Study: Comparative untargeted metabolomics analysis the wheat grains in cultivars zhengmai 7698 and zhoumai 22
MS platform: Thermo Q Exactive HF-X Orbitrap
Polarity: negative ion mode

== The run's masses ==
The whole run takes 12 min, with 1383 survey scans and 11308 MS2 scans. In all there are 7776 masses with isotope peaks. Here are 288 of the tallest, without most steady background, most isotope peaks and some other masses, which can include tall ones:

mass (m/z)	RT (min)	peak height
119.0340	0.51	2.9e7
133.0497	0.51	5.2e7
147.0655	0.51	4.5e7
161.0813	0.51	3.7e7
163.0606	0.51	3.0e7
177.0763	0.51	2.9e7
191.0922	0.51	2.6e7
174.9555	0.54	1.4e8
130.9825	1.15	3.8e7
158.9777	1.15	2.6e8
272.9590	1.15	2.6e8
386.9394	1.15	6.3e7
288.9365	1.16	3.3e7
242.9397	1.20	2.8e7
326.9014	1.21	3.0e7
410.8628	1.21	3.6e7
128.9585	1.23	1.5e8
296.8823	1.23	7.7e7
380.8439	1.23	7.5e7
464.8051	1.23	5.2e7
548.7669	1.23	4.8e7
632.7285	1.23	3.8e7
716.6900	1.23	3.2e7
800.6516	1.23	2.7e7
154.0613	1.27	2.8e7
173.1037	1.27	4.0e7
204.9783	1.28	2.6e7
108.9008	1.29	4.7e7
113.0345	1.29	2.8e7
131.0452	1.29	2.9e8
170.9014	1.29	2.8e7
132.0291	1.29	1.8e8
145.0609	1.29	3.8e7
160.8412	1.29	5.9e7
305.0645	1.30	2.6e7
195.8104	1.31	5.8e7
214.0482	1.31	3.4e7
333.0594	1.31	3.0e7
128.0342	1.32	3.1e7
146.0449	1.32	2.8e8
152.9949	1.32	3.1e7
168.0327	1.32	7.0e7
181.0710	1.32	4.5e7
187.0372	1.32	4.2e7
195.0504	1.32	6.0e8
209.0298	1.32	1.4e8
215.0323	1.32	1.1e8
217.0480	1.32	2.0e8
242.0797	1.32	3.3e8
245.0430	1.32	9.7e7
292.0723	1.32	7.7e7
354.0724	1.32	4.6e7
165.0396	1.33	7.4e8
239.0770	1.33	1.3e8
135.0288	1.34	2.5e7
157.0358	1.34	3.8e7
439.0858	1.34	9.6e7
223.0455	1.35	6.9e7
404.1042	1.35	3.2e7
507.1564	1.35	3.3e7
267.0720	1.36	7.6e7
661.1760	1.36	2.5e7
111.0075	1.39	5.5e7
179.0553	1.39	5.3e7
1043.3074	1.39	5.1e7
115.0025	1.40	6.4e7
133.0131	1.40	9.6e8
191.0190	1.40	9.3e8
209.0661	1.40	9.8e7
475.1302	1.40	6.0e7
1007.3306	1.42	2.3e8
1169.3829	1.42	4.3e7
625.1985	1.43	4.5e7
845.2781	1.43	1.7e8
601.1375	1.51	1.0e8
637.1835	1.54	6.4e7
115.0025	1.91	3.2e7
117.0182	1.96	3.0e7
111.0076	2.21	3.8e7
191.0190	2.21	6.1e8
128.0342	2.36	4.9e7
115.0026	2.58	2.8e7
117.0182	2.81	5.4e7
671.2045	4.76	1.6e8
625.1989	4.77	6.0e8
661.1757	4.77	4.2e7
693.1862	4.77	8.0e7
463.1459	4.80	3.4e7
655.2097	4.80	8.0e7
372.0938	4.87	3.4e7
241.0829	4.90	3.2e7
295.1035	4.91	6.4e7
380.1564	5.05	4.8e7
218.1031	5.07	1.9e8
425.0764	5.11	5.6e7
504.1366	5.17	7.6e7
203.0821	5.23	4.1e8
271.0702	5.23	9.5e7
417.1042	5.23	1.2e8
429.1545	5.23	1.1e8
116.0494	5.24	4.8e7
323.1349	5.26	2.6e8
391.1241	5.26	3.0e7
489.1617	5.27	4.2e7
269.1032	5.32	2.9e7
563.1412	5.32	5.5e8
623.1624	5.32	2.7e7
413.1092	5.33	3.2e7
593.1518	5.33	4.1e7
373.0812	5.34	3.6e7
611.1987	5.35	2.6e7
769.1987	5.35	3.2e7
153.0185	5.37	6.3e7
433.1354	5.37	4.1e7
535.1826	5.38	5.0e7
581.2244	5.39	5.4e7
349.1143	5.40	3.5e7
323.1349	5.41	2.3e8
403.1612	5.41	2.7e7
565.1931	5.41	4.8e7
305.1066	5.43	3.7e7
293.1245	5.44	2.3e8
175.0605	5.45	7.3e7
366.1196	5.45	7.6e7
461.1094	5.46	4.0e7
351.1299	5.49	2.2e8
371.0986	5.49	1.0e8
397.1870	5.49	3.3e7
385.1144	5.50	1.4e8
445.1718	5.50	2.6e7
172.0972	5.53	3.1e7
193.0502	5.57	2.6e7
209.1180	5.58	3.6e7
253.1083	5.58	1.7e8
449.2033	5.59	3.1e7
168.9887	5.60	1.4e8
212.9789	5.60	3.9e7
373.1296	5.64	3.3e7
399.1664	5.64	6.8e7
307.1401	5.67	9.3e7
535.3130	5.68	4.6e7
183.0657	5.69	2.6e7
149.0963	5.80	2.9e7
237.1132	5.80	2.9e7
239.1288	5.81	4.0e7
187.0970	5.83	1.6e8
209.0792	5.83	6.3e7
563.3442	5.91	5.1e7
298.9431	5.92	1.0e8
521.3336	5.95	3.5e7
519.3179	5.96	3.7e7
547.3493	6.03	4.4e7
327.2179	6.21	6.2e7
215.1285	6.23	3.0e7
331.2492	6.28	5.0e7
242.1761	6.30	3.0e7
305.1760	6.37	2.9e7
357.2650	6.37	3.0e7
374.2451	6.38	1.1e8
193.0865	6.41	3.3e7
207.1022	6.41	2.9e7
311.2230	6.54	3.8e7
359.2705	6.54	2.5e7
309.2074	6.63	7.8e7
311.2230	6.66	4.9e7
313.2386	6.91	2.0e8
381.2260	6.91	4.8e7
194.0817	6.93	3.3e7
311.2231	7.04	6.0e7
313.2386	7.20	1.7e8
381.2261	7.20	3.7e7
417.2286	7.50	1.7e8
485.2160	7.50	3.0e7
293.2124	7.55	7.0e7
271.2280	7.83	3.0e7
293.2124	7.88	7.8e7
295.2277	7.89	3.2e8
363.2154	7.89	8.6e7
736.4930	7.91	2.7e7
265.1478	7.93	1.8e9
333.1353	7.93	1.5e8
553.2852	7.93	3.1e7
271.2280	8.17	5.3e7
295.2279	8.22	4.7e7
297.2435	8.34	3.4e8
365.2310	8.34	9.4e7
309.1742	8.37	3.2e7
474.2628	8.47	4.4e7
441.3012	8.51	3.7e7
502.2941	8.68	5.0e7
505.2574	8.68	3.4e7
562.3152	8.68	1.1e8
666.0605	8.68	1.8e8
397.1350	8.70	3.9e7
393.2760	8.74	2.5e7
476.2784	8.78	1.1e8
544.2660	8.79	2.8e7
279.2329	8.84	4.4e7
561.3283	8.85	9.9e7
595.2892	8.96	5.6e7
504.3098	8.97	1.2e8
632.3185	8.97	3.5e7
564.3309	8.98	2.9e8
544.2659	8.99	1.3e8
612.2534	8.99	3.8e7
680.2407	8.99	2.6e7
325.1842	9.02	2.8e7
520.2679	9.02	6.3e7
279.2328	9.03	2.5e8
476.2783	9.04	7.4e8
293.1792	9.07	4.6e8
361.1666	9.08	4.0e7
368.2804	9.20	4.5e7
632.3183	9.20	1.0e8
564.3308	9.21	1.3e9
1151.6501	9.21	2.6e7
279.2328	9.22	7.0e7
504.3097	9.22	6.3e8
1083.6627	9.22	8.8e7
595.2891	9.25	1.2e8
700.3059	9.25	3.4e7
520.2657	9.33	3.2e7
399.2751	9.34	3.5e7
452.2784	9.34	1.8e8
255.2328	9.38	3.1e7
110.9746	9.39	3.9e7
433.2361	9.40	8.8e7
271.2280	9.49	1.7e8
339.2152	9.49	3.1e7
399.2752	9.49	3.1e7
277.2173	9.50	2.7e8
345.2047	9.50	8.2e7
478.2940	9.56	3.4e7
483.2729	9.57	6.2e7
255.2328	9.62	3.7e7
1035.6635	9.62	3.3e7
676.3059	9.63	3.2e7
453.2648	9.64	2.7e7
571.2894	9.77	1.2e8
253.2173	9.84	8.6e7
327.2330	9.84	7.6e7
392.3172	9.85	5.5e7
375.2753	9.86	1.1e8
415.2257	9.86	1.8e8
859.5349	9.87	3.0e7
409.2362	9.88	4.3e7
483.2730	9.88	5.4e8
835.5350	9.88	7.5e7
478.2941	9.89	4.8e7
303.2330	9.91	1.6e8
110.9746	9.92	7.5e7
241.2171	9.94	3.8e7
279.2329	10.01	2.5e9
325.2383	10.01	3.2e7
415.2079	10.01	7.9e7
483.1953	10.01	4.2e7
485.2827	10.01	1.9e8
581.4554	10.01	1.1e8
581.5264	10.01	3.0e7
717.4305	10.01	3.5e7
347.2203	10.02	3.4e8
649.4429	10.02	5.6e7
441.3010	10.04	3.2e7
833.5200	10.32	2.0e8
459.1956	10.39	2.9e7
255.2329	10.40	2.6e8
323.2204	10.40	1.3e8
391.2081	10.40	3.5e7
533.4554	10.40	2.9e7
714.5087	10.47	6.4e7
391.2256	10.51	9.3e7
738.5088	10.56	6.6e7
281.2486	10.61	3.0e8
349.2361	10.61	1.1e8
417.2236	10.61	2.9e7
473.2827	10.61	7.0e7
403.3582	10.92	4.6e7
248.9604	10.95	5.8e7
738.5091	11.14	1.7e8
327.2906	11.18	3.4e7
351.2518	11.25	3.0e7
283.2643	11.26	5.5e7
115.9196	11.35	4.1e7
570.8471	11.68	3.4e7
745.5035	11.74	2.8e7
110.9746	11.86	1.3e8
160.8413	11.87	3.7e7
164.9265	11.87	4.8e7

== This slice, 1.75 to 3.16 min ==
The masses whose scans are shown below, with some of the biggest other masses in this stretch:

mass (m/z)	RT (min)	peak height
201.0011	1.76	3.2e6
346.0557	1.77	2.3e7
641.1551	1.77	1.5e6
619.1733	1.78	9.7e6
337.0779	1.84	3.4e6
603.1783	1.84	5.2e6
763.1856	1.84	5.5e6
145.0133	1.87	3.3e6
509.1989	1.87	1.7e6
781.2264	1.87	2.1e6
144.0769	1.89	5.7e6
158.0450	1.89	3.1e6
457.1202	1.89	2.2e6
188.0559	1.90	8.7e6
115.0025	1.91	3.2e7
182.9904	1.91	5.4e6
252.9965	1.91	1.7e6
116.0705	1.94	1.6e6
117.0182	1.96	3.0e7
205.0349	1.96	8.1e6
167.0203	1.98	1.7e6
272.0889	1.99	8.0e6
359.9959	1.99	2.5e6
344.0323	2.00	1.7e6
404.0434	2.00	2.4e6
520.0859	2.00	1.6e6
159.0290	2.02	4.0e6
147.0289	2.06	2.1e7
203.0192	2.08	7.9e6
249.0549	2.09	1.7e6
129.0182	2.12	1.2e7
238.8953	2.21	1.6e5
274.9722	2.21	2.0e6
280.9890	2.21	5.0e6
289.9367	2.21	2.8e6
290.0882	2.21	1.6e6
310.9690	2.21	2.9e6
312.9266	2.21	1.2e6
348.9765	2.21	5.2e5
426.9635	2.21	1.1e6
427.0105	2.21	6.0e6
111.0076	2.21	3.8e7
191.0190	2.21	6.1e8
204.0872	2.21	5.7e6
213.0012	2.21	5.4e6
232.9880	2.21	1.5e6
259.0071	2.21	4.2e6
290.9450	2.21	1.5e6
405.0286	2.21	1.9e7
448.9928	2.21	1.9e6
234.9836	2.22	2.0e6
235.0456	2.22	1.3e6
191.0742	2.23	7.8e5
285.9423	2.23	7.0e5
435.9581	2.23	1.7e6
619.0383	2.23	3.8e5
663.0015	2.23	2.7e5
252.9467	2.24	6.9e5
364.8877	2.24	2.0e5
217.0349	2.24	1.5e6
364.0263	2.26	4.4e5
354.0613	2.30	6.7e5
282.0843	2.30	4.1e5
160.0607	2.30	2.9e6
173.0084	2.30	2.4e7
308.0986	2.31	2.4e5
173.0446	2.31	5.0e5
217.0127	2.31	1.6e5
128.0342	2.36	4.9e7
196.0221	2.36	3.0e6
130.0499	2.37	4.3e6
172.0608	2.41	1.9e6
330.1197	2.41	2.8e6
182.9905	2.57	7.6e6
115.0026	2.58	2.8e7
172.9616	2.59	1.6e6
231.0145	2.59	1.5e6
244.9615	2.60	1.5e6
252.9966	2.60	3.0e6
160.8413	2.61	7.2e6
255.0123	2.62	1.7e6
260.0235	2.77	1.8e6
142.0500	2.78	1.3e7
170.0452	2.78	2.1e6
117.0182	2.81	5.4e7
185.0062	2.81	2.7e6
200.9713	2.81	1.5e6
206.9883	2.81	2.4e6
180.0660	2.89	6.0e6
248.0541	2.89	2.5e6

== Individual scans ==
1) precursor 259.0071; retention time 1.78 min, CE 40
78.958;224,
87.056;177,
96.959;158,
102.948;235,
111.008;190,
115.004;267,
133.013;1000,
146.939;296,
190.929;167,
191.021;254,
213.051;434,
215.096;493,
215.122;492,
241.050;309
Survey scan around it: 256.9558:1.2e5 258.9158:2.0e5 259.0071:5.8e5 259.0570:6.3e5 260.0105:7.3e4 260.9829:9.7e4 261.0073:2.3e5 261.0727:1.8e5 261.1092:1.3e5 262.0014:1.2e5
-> The ion is C7H8NaO9-. Another ion of the same compound would help confirm this. Some main peaks are unassigned, so the spectrum may be mixed. The spectrum may be mixed.

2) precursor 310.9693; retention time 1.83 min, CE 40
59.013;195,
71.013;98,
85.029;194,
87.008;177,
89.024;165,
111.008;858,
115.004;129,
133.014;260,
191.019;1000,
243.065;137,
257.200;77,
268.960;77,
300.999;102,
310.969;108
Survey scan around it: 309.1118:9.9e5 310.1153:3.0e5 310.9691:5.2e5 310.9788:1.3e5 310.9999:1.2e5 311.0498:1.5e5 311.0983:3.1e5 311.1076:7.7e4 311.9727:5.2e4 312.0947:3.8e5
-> No confident formula. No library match. The spectrum may be mixed.

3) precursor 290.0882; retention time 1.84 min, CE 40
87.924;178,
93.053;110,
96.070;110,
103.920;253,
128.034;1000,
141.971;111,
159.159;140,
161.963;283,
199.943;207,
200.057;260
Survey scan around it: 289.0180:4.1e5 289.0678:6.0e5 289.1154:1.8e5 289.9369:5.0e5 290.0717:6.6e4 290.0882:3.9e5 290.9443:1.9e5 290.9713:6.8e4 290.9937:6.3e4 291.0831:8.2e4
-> Best ion formula, uncertain: C11H16NO8-. The spectrum may be mixed.

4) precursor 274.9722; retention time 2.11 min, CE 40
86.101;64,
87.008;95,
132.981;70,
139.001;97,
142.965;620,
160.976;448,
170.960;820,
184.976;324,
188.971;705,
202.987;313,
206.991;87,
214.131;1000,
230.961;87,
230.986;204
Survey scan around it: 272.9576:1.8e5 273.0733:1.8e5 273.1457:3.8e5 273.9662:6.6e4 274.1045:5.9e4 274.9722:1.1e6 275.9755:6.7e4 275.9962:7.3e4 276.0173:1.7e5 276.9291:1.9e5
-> Reads as inorganic or metal-containing ion.

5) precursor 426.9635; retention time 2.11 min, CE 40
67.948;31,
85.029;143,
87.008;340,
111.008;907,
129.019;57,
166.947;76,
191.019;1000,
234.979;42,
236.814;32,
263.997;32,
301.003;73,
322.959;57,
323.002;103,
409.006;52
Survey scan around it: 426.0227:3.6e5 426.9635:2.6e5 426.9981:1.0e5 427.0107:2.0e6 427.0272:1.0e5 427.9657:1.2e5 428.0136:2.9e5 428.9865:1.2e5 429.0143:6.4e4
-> No confident formula. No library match. The spectrum may be mixed.

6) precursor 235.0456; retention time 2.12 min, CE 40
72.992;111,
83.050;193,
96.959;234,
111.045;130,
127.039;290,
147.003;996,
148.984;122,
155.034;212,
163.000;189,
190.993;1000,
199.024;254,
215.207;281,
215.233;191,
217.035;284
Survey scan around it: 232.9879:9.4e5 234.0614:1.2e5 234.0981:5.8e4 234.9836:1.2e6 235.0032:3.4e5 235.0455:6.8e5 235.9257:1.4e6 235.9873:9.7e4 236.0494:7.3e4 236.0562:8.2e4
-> Best ion formula, uncertain: C8H11O8-. Some main peaks are unassigned, so the spectrum may be mixed. The spectrum may be mixed.

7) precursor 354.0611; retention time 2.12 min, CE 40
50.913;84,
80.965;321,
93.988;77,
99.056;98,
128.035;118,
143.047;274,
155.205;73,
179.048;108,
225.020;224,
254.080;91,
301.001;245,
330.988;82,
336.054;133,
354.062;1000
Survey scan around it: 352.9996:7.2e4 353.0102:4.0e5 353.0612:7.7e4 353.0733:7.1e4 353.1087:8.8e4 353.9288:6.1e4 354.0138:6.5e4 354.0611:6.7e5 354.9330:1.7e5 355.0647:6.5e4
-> No confident formula. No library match.

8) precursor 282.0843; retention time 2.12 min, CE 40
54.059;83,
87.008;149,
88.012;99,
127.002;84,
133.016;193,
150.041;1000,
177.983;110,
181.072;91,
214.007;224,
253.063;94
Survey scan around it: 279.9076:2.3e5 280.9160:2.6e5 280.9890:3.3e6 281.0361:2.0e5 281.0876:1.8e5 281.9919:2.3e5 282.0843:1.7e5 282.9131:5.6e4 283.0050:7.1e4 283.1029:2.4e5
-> Ion C10H12N5O5-, likely [M-H]- of C10H13N5O5; structure open. Class: Purine nucleosides.
Peak assignments: 181.072 C7H9N4O2-; 150.041 C5H4N5O-; 87.008 C3H3O3-

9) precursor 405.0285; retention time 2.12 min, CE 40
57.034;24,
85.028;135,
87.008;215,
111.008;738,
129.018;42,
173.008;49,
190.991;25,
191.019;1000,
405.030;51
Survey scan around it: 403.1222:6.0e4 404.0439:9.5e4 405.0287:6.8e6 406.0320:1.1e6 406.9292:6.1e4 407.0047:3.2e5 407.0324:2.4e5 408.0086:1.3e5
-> Formula candidates: C18H13O9S- 0.74; C10H17N2O11S2- 0.19. If right, neutral C18H14O9S, [M-H]-. Under C18H13O9S-: fragments: 191.019 C6H7O7-, 173.008 C6H5O6-, 129.018 C5H5O4-, 111.008 C5H3O3-, 87.008 C3H3O3-, 85.028 C4H5O2-. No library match.

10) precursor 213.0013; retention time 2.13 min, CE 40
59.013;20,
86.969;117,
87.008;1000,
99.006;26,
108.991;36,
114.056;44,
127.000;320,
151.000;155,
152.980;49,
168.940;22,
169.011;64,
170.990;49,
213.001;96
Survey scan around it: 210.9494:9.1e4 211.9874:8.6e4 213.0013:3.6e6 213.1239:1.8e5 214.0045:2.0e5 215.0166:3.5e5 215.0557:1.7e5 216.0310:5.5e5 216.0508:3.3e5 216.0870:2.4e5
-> Best ion formula, uncertain: C6H6NaO7-. Another ion of the same compound would help confirm this.
Peak assignments: 213.001 C6H6NaO7- (precursor); 170.990 C4H4NaO6- loss of C2H2O; 169.011 C5H6NaO5- loss of CO2; 152.980 C4H2NaO5- loss of C2H4O2; 151.000 C5H4NaO4- loss of CH2O3; 127.000 C3H4NaO4- loss of C3H2O3; 87.008 C3H3O3-

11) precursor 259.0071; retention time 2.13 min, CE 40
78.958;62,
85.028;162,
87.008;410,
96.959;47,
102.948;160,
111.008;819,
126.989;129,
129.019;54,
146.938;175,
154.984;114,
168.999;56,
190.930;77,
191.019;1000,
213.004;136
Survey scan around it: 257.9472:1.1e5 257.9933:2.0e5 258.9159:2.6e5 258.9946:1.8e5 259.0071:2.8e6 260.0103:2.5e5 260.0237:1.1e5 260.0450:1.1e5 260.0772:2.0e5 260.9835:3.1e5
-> The ion is C7H8NaO9-. Class: Carboxylic acids and derivatives. Another ion of the same compound would help confirm this.
Peak assignments: 191.019 C6H7O7- loss of CHNaO2; 129.019 C5H5O4-; 111.008 C5H3O3-; 87.008 C3H3O3-; 85.028 C4H5O2-

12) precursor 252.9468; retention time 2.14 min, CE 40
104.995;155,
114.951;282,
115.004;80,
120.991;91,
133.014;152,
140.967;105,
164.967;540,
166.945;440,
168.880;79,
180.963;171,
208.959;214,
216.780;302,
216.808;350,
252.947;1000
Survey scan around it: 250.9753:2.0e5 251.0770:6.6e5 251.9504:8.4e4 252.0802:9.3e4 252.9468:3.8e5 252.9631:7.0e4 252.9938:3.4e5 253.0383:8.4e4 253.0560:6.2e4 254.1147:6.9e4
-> Reads as inorganic or metal-containing ion. The spectrum may be mixed.

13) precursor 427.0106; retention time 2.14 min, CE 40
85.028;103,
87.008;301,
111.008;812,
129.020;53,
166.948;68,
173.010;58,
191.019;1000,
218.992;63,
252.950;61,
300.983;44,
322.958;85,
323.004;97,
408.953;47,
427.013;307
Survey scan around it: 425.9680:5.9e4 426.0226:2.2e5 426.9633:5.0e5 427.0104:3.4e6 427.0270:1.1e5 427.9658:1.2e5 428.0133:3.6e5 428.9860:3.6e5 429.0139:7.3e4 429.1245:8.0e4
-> No confident formula. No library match.

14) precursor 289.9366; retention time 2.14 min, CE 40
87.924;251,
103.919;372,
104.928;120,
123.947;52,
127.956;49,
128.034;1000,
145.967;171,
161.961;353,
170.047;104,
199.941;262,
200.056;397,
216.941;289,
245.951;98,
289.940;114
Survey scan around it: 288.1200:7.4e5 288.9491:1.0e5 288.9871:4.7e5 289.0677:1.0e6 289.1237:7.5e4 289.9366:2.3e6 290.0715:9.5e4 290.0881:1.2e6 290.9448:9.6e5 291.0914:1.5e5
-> Reads as inorganic or metal-containing ion.

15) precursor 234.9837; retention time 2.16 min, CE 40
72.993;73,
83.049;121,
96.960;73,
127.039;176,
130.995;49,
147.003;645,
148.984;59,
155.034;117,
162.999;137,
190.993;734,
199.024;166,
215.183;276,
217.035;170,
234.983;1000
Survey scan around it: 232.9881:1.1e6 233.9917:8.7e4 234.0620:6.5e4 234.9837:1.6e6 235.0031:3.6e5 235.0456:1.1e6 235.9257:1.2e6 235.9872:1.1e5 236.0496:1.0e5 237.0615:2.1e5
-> Precursor loses CO2 to 190.993. No confident formula. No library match.

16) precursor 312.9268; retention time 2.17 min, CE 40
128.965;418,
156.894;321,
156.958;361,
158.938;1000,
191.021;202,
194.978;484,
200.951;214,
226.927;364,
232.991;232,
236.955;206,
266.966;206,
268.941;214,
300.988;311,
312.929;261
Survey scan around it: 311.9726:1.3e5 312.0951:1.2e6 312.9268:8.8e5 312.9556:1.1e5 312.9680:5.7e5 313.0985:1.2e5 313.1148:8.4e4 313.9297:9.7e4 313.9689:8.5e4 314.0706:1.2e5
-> Reads as inorganic or metal-containing ion. The spectrum may be mixed.

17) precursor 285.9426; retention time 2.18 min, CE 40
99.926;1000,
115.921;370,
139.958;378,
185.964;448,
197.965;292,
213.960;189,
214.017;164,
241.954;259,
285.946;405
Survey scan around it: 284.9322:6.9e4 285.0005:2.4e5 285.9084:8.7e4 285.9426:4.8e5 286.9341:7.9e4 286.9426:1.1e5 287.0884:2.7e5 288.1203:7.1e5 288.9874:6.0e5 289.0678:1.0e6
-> Reads as inorganic or metal-containing ion.

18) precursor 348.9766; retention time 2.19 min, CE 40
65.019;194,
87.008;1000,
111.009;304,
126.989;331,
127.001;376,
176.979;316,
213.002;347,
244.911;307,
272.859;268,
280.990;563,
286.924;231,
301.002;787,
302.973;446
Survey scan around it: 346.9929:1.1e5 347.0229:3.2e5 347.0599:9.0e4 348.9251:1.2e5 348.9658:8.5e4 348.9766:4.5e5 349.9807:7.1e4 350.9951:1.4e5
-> No confident formula. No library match.

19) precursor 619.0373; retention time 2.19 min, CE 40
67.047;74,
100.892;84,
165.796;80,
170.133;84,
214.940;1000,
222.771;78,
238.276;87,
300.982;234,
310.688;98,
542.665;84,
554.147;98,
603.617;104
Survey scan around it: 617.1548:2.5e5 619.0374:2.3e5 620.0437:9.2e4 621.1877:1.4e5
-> Reads as inorganic or metal-containing ion.

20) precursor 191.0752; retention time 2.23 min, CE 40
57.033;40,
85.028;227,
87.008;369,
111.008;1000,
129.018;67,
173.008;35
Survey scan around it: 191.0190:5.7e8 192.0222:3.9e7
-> Best ion formula, uncertain: C8H15O3S-. This spectrum alone may not be enough to confirm it. Some main peaks are unassigned, so the spectrum may be mixed. The spectrum may be mixed.

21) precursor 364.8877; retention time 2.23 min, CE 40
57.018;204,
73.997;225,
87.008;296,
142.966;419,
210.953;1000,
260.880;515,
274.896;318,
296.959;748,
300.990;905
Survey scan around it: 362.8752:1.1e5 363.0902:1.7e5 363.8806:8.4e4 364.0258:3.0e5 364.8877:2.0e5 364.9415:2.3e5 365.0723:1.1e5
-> Reads as inorganic or metal-containing ion. The spectrum may be mixed.

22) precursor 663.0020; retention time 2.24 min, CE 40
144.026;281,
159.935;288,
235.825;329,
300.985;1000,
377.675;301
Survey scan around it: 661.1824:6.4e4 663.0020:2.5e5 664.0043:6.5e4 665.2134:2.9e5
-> Reads as inorganic or metal-containing ion.

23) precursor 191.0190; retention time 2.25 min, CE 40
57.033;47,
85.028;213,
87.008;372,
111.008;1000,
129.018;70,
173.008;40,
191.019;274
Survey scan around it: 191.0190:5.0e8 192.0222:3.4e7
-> [M-H]- of Citric acid (C6H8O7); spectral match. O=C(O)CC(O)(CC(=O)O)C(=O)O. Compound class: Organic acids and derivatives / Carboxylic acids and derivatives.
Peak assignments: 191.019 C6H7O7- (precursor); 173.008 C6H5O6- loss of H2O; 129.018 C5H5O4- loss of CH2O3; 111.008 C5H3O3- loss of CH4O4; 87.008 C3H3O3-; 85.028 C4H5O2-; 57.033 C3H5O-

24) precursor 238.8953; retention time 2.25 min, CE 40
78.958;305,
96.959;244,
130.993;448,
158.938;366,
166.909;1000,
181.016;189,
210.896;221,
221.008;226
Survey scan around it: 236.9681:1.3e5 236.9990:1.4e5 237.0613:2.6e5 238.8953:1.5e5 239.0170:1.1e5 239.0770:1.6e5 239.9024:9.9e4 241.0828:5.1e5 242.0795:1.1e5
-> Reads as inorganic or metal-containing ion. The spectrum may be mixed.

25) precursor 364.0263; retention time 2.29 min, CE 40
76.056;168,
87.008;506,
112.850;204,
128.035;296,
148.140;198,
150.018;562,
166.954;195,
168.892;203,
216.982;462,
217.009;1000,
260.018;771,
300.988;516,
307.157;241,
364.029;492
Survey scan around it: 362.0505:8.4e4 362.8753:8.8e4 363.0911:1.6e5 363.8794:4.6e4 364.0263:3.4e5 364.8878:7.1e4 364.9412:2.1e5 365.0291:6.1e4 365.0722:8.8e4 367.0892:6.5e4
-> No confident formula. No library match.

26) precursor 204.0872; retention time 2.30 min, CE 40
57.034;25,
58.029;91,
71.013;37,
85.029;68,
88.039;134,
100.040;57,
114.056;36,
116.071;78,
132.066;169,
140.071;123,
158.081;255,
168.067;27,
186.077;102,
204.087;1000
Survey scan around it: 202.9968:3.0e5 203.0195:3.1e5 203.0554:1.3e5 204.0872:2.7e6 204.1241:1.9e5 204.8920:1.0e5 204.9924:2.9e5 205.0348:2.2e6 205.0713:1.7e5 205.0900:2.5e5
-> Best ion formula, uncertain: C8H14NO5-.
Peak assignments: 204.087 C8H14NO5- (precursor); 186.077 C8H12NO4- loss of H2O; 158.081 C7H12NO3- loss of CH2O2; 140.071 C7H10NO2- loss of CH2O2 + H2O; 132.066 C5H10NO3- loss of C3H4O2; 116.071 C5H10NO2- loss of C3H4O3; 114.056 C5H8NO2- loss of C3H6O3; 100.040 C4H6NO2-; 88.039 C3H6NO2-; 85.029 C4H5O2-; 71.013 C3H3O2-; 58.029 C2H4NO-; 57.034 C3H5O-

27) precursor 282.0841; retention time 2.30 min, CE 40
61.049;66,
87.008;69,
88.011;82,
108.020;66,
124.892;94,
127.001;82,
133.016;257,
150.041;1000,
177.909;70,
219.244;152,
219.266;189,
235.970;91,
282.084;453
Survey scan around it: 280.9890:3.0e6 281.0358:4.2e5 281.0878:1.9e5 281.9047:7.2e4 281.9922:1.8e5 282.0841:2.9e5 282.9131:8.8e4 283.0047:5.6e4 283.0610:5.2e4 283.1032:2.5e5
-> Ion C10H12N5O5-, likely [M-H]- of C10H13N5O5; structure open.
Structure candidates for C10H13N5O5 [M-H]-, most likely first: Guanosine, Nc1nc2c(ncn2C2OC(CO)C(O)C2O)c(=O)[nH]1 0.34; Crotonoside, Nc1nc(O)nc2c1ncn2C1OC(CO)C(O)C1O 0.14; Nc1c2ncn(C3OC(CO)C(O)C3O)c2nc[n+]1[O-] 0.05; other 0.47
Peak assignments: 282.084 C10H12N5O5- (precursor); 150.041 C5H4N5O-; 108.020 C4H2N3O-; 87.008 C3H3O3-

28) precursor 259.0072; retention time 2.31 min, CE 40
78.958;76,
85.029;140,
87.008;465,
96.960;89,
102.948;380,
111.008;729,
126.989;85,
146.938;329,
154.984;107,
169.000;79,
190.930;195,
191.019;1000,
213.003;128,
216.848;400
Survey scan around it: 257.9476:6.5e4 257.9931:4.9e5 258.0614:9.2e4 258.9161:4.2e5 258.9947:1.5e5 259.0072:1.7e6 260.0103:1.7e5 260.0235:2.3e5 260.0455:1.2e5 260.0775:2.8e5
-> Appears at about the same time as scan 23, and the two masses fit one molecule, C6H8O7, as [M-H]- there and [M-H+HCOONa]- here. The ion is then C7H8NaO9-.
Peak assignments: 191.019 C6H7O7- loss of CHNaO2; 111.008 C5H3O3-; 87.008 C3H3O3-; 85.029 C4H5O2-

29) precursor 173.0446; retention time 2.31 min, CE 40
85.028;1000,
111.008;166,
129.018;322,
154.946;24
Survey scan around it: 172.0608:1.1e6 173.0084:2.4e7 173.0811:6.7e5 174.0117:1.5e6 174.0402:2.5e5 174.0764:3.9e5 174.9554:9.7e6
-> The ion is C7H9O5-.
Peak assignments: 129.018 C5H5O4- loss of C2H4O; 111.008 C5H3O3- loss of C2H6O2; 85.028 C4H5O2- loss of C3H4O3

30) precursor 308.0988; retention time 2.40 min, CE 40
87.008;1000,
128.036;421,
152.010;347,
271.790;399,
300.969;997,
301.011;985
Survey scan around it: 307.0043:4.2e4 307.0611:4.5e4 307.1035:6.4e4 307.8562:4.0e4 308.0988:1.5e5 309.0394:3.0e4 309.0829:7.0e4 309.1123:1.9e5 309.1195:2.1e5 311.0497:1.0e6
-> Best ion formula, uncertain: C11H18NO9-. Some main peaks are unassigned, so the spectrum may be mixed.

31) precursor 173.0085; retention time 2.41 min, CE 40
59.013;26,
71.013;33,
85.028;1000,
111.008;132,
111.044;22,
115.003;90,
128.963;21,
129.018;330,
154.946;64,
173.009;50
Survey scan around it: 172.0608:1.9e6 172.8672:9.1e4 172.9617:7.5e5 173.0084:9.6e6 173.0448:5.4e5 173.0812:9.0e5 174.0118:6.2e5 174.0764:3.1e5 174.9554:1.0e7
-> [M-H]- of C6H6O6, probably Aconitic acid, O=C(O)C=C(CC(=O)O)C(=O)O. Class: Carboxylic acids and derivatives.
Structure candidates for C6H6O6 [M-H]-, most likely first: Aconitic acid, O=C(O)C=C(CC(=O)O)C(=O)O 0.86; other 0.14
Peak assignments: 173.009 C6H5O6- (precursor); 129.018 C5H5O4- loss of CO2; 115.003 C4H3O4- (*C(=CC(=O)O)C(=O)O); 111.008 C5H3O3- loss of CH2O3; 85.028 C4H5O2- loss of C2O4

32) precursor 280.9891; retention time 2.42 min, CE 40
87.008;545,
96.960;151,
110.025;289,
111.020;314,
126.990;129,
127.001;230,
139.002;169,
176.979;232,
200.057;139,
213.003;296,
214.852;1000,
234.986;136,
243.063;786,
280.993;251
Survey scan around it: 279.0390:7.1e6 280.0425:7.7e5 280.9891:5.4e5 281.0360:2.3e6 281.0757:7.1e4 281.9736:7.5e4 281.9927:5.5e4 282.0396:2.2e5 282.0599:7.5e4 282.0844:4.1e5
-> No confident formula. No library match. The spectrum may be mixed.

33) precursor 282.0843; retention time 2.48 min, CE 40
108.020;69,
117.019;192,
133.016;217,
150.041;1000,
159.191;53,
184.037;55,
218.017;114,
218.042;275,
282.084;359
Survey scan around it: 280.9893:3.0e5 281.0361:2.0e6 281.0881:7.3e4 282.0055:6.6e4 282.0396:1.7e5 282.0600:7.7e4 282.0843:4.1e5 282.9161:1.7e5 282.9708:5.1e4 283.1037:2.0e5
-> Tentatively Guanosine, Nc1nc2c(ncn2C2OC(CO)C(O)C2O)c(=O)[nH]1 or a related isomer (C10H13N5O5, [M-H]-). Class: Purine nucleosides.
Structure candidates for C10H13N5O5 [M-H]-, most likely first: Guanosine, Nc1nc2c(ncn2C2OC(CO)C(O)C2O)c(=O)[nH]1 0.20; Crotonoside, Nc1nc(O)nc2c1ncn2C1OC(CO)C(O)C1O 0.03; other 0.77
Peak assignments: 282.084 C10H12N5O5- (precursor); 218.042 C9H6N4O3-•; 150.041 C5H4N5O-; 108.020 C4H2N3O-

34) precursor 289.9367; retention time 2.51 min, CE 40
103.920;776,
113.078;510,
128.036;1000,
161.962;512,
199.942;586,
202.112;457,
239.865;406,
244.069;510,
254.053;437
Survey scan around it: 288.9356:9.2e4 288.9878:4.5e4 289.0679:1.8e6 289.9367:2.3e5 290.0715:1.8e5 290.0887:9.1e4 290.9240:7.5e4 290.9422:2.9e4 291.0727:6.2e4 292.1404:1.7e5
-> Reads as inorganic or metal-containing ion. A better scan would help confirm this. The spectrum may be mixed.

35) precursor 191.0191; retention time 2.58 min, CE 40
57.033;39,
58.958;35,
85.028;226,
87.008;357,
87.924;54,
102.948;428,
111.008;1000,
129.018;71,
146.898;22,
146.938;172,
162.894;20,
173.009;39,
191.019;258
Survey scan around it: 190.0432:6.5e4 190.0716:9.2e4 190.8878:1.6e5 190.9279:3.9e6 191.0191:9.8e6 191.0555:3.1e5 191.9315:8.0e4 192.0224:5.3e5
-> Level 2: Citric acid | C6H8O7 | [M-H]- | O=C(O)CC(O)(CC(=O)O)C(=O)O.
Peak assignments: 191.019 C6H7O7- (precursor); 173.009 C6H5O6- loss of H2O; 129.018 C5H5O4- loss of CH2O3; 111.008 C5H3O3- loss of CH4O4; 87.008 C3H3O3-; 85.028 C4H5O2-; 57.033 C3H5O-

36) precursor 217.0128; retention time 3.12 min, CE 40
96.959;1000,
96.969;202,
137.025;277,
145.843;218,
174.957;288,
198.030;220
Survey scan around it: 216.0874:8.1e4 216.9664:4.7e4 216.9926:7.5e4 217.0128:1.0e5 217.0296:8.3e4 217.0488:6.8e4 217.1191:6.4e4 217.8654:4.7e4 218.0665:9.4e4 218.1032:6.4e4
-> Reads as inorganic or metal-containing ion. The spectrum may be mixed.

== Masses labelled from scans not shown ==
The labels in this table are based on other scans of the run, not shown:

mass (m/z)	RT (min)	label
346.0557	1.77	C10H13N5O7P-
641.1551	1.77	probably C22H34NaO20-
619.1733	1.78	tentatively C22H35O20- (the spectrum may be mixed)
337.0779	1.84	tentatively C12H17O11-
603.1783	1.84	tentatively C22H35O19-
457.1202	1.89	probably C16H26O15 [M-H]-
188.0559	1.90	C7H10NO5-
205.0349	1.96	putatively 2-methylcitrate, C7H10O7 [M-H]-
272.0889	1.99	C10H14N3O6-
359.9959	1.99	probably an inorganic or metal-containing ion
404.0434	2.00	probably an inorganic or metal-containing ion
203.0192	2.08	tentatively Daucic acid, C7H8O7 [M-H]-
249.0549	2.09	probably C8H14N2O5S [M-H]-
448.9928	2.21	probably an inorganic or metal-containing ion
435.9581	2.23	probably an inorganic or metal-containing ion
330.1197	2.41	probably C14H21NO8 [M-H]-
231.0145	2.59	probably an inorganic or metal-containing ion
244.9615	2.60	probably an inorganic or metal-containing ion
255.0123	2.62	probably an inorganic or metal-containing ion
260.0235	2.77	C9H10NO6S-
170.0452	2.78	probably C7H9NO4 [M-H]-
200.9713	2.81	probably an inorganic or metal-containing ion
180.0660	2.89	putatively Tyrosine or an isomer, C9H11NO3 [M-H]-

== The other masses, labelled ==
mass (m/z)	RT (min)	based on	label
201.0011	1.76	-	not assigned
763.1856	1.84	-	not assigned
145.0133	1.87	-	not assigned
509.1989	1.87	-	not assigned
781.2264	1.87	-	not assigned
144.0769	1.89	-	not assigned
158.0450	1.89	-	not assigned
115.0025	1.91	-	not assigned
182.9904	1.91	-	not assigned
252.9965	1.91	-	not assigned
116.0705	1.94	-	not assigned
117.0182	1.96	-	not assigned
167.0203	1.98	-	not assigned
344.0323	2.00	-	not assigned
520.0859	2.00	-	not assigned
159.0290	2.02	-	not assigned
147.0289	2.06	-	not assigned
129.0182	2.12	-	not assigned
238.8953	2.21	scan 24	probably an inorganic or metal-containing ion
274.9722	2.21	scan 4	probably an inorganic or metal-containing ion
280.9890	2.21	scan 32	not assigned
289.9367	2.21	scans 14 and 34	probably an inorganic or metal-containing ion
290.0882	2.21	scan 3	tentatively C11H16NO8- (the spectrum may be mixed)
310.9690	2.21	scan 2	not assigned
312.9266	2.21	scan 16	probably an inorganic or metal-containing ion
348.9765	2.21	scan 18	not assigned
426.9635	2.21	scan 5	not assigned
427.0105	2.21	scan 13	not assigned
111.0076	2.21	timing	probably an in-source fragment of the molecule that gives 191.0190 (putatively Citric acid)
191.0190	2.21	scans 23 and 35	putatively Citric acid, C6H8O7 [M-H]-
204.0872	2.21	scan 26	tentatively C8H14NO5-
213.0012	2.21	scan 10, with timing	probably [M+Na-2H]- of the molecule that gives 191.0190 (putatively Citric acid)
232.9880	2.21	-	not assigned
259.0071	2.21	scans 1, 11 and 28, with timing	probably [M-H+HCOONa]- of the molecule that gives 191.0190 (putatively Citric acid)
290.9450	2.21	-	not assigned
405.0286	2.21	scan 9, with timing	probably [2M+Na-2H]- of the molecule that gives 191.0190 (putatively Citric acid)
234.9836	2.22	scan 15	not assigned
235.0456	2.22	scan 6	tentatively C8H11O8- (the spectrum may be mixed)
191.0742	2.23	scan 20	tentatively C8H15O3S- (the spectrum may be mixed)
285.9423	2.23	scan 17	probably an inorganic or metal-containing ion
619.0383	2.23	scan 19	probably an inorganic or metal-containing ion
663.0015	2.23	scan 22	probably an inorganic or metal-containing ion
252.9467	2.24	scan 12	probably an inorganic or metal-containing ion
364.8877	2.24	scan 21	probably an inorganic or metal-containing ion
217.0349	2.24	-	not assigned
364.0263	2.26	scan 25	not assigned
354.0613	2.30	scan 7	not assigned
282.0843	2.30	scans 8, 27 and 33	tentatively Guanosine or an isomer, C10H13N5O5 [M-H]-
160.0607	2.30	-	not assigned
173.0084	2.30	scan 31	likely Aconitic acid, C6H6O6 [M-H]-
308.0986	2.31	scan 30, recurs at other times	tentatively C11H18NO9- (the spectrum may be mixed) (perhaps background, or a peak's tail)
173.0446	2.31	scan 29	C7H9O5-
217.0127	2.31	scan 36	probably an inorganic or metal-containing ion
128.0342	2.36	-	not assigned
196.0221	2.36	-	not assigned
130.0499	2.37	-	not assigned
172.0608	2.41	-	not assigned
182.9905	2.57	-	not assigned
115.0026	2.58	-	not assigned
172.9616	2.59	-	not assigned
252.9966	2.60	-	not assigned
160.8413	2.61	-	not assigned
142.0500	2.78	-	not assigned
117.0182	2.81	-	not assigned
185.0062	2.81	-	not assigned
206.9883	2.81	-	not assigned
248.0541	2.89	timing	probably [M-H+HCOONa]- of the molecule that gives 180.0660 (putatively Tyrosine or an isomer)

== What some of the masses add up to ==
- At 2.21 min, 5 masses probably come from one molecule, putatively Citric acid (C6H8O7): 191.0190 [M-H]-, 213.0012 [M+Na-2H]-, 259.0071 [M-H+HCOONa]-, 405.0286 [2M+Na-2H]- and 111.0076 fragment.
- At 2.89 min, 2 masses probably come from one molecule, putatively Tyrosine or an isomer (C9H11NO3): 180.0660 [M-H]- and 248.0541 [M-H+HCOONa]-.